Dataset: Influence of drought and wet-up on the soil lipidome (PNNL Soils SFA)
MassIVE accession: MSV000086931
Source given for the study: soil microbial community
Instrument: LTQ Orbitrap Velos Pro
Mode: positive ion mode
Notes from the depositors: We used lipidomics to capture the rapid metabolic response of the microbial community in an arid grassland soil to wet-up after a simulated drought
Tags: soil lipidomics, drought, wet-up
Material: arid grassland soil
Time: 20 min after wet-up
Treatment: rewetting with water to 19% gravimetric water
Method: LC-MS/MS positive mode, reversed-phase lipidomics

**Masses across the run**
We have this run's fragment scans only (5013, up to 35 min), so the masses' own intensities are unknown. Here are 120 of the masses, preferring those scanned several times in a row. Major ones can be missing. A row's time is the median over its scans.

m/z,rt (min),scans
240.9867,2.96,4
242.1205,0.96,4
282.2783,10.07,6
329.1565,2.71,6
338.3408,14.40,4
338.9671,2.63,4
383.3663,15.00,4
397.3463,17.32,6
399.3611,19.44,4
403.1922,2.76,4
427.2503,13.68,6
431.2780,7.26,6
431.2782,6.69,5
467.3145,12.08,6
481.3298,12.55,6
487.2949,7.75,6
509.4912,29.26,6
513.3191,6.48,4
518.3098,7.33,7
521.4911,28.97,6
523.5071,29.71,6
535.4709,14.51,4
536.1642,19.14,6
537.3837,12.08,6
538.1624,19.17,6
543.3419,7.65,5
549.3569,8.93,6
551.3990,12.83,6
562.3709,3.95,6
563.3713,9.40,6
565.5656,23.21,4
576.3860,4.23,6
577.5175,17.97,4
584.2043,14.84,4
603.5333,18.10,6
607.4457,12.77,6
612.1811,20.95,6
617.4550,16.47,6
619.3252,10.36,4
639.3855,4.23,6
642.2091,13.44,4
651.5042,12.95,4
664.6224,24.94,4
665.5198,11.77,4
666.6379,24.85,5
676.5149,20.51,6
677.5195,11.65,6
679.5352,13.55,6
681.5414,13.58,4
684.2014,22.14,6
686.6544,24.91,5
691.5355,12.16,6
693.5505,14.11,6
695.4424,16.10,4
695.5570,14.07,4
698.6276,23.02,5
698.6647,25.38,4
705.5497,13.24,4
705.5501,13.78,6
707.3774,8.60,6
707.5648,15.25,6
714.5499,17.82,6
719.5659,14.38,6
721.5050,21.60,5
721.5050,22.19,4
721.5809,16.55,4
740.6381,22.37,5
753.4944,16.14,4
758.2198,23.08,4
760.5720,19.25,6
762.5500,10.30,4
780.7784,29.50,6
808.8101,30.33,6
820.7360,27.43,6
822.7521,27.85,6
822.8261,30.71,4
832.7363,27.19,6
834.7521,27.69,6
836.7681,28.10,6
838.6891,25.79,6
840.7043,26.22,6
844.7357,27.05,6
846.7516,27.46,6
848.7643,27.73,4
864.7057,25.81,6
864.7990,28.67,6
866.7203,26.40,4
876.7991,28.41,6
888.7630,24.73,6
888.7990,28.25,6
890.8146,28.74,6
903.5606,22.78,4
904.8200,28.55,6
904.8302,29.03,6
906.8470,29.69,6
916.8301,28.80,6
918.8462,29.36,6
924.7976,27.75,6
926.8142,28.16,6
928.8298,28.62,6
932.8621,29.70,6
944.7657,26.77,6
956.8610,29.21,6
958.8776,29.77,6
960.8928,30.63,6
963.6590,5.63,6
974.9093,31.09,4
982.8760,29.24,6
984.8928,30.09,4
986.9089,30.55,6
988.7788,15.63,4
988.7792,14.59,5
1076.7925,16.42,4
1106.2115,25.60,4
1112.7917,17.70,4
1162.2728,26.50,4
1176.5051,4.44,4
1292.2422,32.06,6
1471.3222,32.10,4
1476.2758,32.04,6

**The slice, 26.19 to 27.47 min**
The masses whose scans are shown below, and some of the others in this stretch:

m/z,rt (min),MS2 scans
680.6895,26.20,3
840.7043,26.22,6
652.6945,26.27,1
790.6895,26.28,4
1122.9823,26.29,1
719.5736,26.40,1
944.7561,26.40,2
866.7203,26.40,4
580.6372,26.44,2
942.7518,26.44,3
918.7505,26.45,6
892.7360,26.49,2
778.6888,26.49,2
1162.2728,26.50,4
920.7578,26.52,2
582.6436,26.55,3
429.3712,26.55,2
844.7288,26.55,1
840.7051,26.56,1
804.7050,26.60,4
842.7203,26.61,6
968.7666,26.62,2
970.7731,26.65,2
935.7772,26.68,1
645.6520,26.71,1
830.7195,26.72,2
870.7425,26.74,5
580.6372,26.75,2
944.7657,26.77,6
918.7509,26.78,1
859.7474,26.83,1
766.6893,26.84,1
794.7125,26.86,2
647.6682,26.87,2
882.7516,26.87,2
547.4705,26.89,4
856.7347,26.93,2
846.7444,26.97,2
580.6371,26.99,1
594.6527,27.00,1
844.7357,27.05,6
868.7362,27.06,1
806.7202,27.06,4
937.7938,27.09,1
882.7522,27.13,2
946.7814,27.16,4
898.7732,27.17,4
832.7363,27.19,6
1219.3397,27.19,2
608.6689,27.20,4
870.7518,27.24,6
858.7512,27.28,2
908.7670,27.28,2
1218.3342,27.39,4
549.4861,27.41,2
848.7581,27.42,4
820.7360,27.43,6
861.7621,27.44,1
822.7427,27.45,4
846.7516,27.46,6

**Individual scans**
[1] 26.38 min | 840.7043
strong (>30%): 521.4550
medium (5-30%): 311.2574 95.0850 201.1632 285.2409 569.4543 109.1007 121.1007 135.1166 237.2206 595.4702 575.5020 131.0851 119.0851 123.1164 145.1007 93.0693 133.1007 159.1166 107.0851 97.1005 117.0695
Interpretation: [M+NH4]+ of TG 50:6, C53H90O6 (rule-based lipid annotation).
Peaks:
- 595.4702 C39H63O4+
- 575.5020 C37H67O4+
- 569.4543 C37H61O4+
- 521.4550 C33H61O4+
- 311.2574 C19H35O3+
- 285.2409 C17H33O3+
- 237.2206 C16H29O+
- 201.1632 C15H21+
- 159.1166 C12H15+
- 145.1007 C11H13+
- 135.1166 C10H15+
- 133.1007 C10H13+
- 131.0851 C10H11+
- 123.1164 C9H15+
- 121.1007 C9H13+
- 119.0851 C9H11+
- 117.0695 C9H9+
- 109.1007 C8H13+
- 107.0851 C8H11+
- 97.1005 C7H13+
- 95.0850 C7H11+
- 93.0693 C7H9+

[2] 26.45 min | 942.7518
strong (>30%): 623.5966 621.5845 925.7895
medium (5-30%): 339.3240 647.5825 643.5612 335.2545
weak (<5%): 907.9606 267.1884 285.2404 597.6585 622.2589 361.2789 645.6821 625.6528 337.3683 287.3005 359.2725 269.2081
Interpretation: Best ion formula, uncertain: C61H100NO6+. Class: Glycerolipids.
Peaks:
- 647.5825 C41H77NO4+•
- 643.5612 C42H75O4+
- 623.5966 C40H79O4+
- 621.5845 C43H75NO+•
- 339.3240 C22H43O2+
- 285.2404 C17H33O3+

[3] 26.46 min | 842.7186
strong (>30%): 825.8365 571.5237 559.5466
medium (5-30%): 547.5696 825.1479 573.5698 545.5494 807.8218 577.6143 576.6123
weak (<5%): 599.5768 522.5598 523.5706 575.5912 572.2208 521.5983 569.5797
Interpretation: Best ion formula, uncertain: C53H96NO6+. This scan alone may not settle the call. Much of the strong signal is not assigned to this ion.

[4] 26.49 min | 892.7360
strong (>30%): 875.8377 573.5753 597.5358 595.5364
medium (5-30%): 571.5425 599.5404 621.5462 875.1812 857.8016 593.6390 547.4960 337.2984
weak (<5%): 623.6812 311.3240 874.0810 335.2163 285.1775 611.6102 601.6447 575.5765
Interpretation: Best ion formula, uncertain: C57H98NO6+. Much of the strong signal is not assigned to this ion.

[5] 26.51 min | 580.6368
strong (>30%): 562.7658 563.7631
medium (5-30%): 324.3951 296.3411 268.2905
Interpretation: Likely inorganic or metal-containing ion. This scan alone may not settle the call.

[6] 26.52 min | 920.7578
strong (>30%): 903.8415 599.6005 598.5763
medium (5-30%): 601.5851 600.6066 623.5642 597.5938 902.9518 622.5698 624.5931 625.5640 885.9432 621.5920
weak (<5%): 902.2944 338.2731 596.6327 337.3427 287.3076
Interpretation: Best ion formula, uncertain: C59H100NO6+. What was isolated is the M+2 isotope of that ion.

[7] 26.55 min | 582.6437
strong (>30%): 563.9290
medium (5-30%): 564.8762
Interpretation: Likely inorganic or metal-containing ion. This scan alone may not settle the call.

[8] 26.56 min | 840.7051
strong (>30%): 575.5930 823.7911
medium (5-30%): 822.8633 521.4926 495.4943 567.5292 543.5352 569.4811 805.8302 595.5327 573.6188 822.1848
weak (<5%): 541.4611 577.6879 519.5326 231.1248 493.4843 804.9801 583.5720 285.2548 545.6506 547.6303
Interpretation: Best ion formula, uncertain: C53H94NO6+.

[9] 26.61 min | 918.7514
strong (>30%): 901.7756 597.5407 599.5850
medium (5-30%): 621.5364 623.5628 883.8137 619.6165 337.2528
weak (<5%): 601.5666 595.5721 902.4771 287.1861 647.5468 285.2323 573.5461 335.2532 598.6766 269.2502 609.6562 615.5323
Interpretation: Best ion formula, uncertain: C59H100NO6+.

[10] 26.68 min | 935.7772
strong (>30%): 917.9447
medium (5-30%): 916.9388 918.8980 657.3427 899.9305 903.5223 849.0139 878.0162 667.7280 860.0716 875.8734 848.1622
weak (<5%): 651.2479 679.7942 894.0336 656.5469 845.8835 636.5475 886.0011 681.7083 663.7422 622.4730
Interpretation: Best ion formula, uncertain: C59H103N2O6+. Another ion of the same compound would help confirm this.

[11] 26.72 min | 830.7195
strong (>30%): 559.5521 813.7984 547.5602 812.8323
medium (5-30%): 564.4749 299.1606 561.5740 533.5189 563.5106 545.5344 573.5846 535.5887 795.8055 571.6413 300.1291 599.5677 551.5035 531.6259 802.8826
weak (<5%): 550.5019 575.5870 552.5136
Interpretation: Ion formula C52H96NO6+; adduct and structure open. This scan alone may not settle the call.

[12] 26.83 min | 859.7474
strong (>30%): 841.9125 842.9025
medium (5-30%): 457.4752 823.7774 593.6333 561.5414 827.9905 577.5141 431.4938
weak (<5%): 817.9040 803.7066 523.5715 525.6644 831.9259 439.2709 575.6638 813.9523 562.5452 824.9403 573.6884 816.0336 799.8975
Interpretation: Best ion formula, uncertain: C53H99N2O6+. Another ion of the same compound would help confirm this.

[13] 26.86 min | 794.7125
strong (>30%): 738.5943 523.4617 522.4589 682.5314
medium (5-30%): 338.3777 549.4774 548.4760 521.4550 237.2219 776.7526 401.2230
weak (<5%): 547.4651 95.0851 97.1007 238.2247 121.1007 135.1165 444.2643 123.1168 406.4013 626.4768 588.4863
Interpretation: Best ion formula, uncertain: C49H94NO6+. What was isolated is the M+2 isotope of that ion.

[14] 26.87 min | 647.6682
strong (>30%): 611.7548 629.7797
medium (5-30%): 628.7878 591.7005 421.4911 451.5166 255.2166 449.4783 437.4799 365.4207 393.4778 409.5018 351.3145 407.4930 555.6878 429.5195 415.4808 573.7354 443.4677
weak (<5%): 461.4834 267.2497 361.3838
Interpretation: Best ion formula, uncertain: C44H87O2+. This scan alone may not settle the call. Much of the strong signal is not assigned to this ion.

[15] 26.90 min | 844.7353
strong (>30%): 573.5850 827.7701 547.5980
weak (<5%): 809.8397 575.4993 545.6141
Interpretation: Best ion formula, uncertain: C53H98NO6+. Class: Glycerolipids.

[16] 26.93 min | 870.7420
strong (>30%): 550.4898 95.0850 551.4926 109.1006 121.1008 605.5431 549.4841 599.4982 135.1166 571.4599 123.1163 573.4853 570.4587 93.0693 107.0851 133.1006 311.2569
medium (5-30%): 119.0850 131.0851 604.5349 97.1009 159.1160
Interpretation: Best ion formula, uncertain: C55H98NO6+. What was isolated is the M+2 isotope of that ion.

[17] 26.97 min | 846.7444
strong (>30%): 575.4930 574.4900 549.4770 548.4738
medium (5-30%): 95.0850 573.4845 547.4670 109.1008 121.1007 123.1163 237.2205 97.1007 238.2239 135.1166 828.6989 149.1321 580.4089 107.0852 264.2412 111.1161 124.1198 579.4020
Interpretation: Ion formula C53H98NO6+; adduct and structure open. What was isolated is the M+2 isotope of that ion.

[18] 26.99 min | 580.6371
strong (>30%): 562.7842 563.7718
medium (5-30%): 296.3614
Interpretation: Likely inorganic or metal-containing ion. This scan alone may not settle the call.

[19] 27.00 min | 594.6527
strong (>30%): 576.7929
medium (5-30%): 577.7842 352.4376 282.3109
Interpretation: Best ion formula, uncertain: C40H84NO+. This scan alone may not settle the call.

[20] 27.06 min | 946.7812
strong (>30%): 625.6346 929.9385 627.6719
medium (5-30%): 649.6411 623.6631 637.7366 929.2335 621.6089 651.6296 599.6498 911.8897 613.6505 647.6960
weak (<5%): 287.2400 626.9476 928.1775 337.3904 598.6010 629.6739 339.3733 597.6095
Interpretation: Best ion formula, uncertain: C61H104NO6+.

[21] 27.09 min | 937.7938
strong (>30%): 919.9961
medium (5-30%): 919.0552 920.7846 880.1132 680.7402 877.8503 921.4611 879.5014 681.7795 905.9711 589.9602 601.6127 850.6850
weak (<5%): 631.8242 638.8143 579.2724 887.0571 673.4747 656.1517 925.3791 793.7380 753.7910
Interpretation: Best ion formula, uncertain: C59H105N2O6+. Another ion of the same compound would help confirm this.

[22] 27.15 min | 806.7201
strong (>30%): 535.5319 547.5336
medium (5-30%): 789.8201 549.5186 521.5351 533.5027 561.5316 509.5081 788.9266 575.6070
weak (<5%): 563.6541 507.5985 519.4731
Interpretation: Best ion formula, uncertain: C50H96NO6+.

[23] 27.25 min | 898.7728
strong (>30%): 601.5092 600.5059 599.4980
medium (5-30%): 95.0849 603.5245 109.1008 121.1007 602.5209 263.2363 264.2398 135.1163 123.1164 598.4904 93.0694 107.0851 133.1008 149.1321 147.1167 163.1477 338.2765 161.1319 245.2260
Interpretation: Ion formula C57H102NO6+; adduct and structure open. What was isolated is the M+2 isotope of that ion.

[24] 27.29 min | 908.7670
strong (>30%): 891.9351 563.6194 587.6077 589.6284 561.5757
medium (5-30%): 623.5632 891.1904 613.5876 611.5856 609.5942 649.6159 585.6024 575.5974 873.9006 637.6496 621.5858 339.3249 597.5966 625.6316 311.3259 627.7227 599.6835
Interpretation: Best ion formula, uncertain: C58H102NO6+.

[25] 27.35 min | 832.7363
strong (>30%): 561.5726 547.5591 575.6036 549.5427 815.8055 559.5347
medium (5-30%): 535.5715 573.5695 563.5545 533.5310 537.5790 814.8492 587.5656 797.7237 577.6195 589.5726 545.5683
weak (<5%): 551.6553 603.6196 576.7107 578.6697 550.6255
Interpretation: Best ion formula, uncertain: C52H98NO6+.

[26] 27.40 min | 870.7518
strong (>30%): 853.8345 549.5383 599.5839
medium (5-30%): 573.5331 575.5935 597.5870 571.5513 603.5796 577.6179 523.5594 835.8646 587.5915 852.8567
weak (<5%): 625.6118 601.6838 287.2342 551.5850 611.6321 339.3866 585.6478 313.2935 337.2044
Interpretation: Best ion formula, uncertain: C55H100NO6+.

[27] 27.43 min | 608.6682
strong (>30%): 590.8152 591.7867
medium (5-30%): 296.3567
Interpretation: Best ion formula, uncertain: C41H86NO+. This scan alone may not settle the call.

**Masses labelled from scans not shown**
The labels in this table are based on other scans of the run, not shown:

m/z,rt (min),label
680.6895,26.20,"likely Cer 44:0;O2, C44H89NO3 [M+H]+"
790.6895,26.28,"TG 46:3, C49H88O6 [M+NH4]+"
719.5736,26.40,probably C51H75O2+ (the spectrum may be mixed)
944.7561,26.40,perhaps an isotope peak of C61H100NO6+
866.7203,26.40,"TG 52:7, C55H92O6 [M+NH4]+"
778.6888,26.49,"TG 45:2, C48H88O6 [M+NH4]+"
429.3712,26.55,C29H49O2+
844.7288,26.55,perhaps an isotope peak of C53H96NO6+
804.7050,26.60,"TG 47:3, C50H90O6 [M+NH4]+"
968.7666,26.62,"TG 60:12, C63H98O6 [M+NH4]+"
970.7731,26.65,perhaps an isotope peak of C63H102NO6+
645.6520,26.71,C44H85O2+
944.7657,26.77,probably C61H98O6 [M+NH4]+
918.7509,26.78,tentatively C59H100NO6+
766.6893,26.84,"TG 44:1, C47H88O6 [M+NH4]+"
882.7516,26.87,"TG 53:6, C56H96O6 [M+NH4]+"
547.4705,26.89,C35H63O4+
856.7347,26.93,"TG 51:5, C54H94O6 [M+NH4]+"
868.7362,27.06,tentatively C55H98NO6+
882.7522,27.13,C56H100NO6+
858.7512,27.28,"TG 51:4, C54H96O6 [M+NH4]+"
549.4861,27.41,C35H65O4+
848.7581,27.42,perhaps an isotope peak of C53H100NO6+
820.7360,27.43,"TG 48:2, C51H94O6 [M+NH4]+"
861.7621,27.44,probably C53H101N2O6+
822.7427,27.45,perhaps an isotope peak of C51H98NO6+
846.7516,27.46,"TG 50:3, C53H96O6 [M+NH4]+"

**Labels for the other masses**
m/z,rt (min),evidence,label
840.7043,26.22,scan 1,"TG 50:6, C53H90O6 [M+NH4]+"
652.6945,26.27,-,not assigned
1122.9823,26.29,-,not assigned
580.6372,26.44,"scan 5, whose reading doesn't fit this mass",not assigned
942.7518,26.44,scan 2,tentatively C61H100NO6+
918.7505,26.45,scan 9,tentatively C59H100NO6+
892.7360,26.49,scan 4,tentatively C57H98NO6+ (the spectrum may be mixed)
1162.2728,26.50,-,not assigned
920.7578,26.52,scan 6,perhaps an isotope peak of C59H100NO6+
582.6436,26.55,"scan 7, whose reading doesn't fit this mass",not assigned
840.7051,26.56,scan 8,tentatively C53H94NO6+
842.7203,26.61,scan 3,tentatively C53H96NO6+ (the spectrum may be mixed)
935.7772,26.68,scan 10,tentatively C59H103N2O6+
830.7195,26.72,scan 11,probably C52H96NO6+
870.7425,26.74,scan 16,perhaps an isotope peak of C55H98NO6+
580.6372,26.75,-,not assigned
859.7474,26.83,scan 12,tentatively C53H99N2O6+
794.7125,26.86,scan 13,perhaps an isotope peak of C49H94NO6+
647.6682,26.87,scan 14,tentatively C44H87O2+ (the spectrum may be mixed)
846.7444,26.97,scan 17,perhaps an isotope peak of C53H98NO6+
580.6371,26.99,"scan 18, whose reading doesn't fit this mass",not assigned
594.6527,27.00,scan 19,tentatively C40H84NO+
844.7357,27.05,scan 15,tentatively C53H98NO6+
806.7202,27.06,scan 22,tentatively C50H96NO6+
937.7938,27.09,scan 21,tentatively C59H105N2O6+
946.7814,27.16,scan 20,tentatively C61H104NO6+
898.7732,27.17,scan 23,perhaps an isotope peak of C57H102NO6+
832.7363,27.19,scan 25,tentatively C52H98NO6+
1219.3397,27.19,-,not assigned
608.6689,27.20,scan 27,tentatively C41H86NO+
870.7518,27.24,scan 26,tentatively C55H100NO6+
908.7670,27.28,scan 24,tentatively C58H102NO6+
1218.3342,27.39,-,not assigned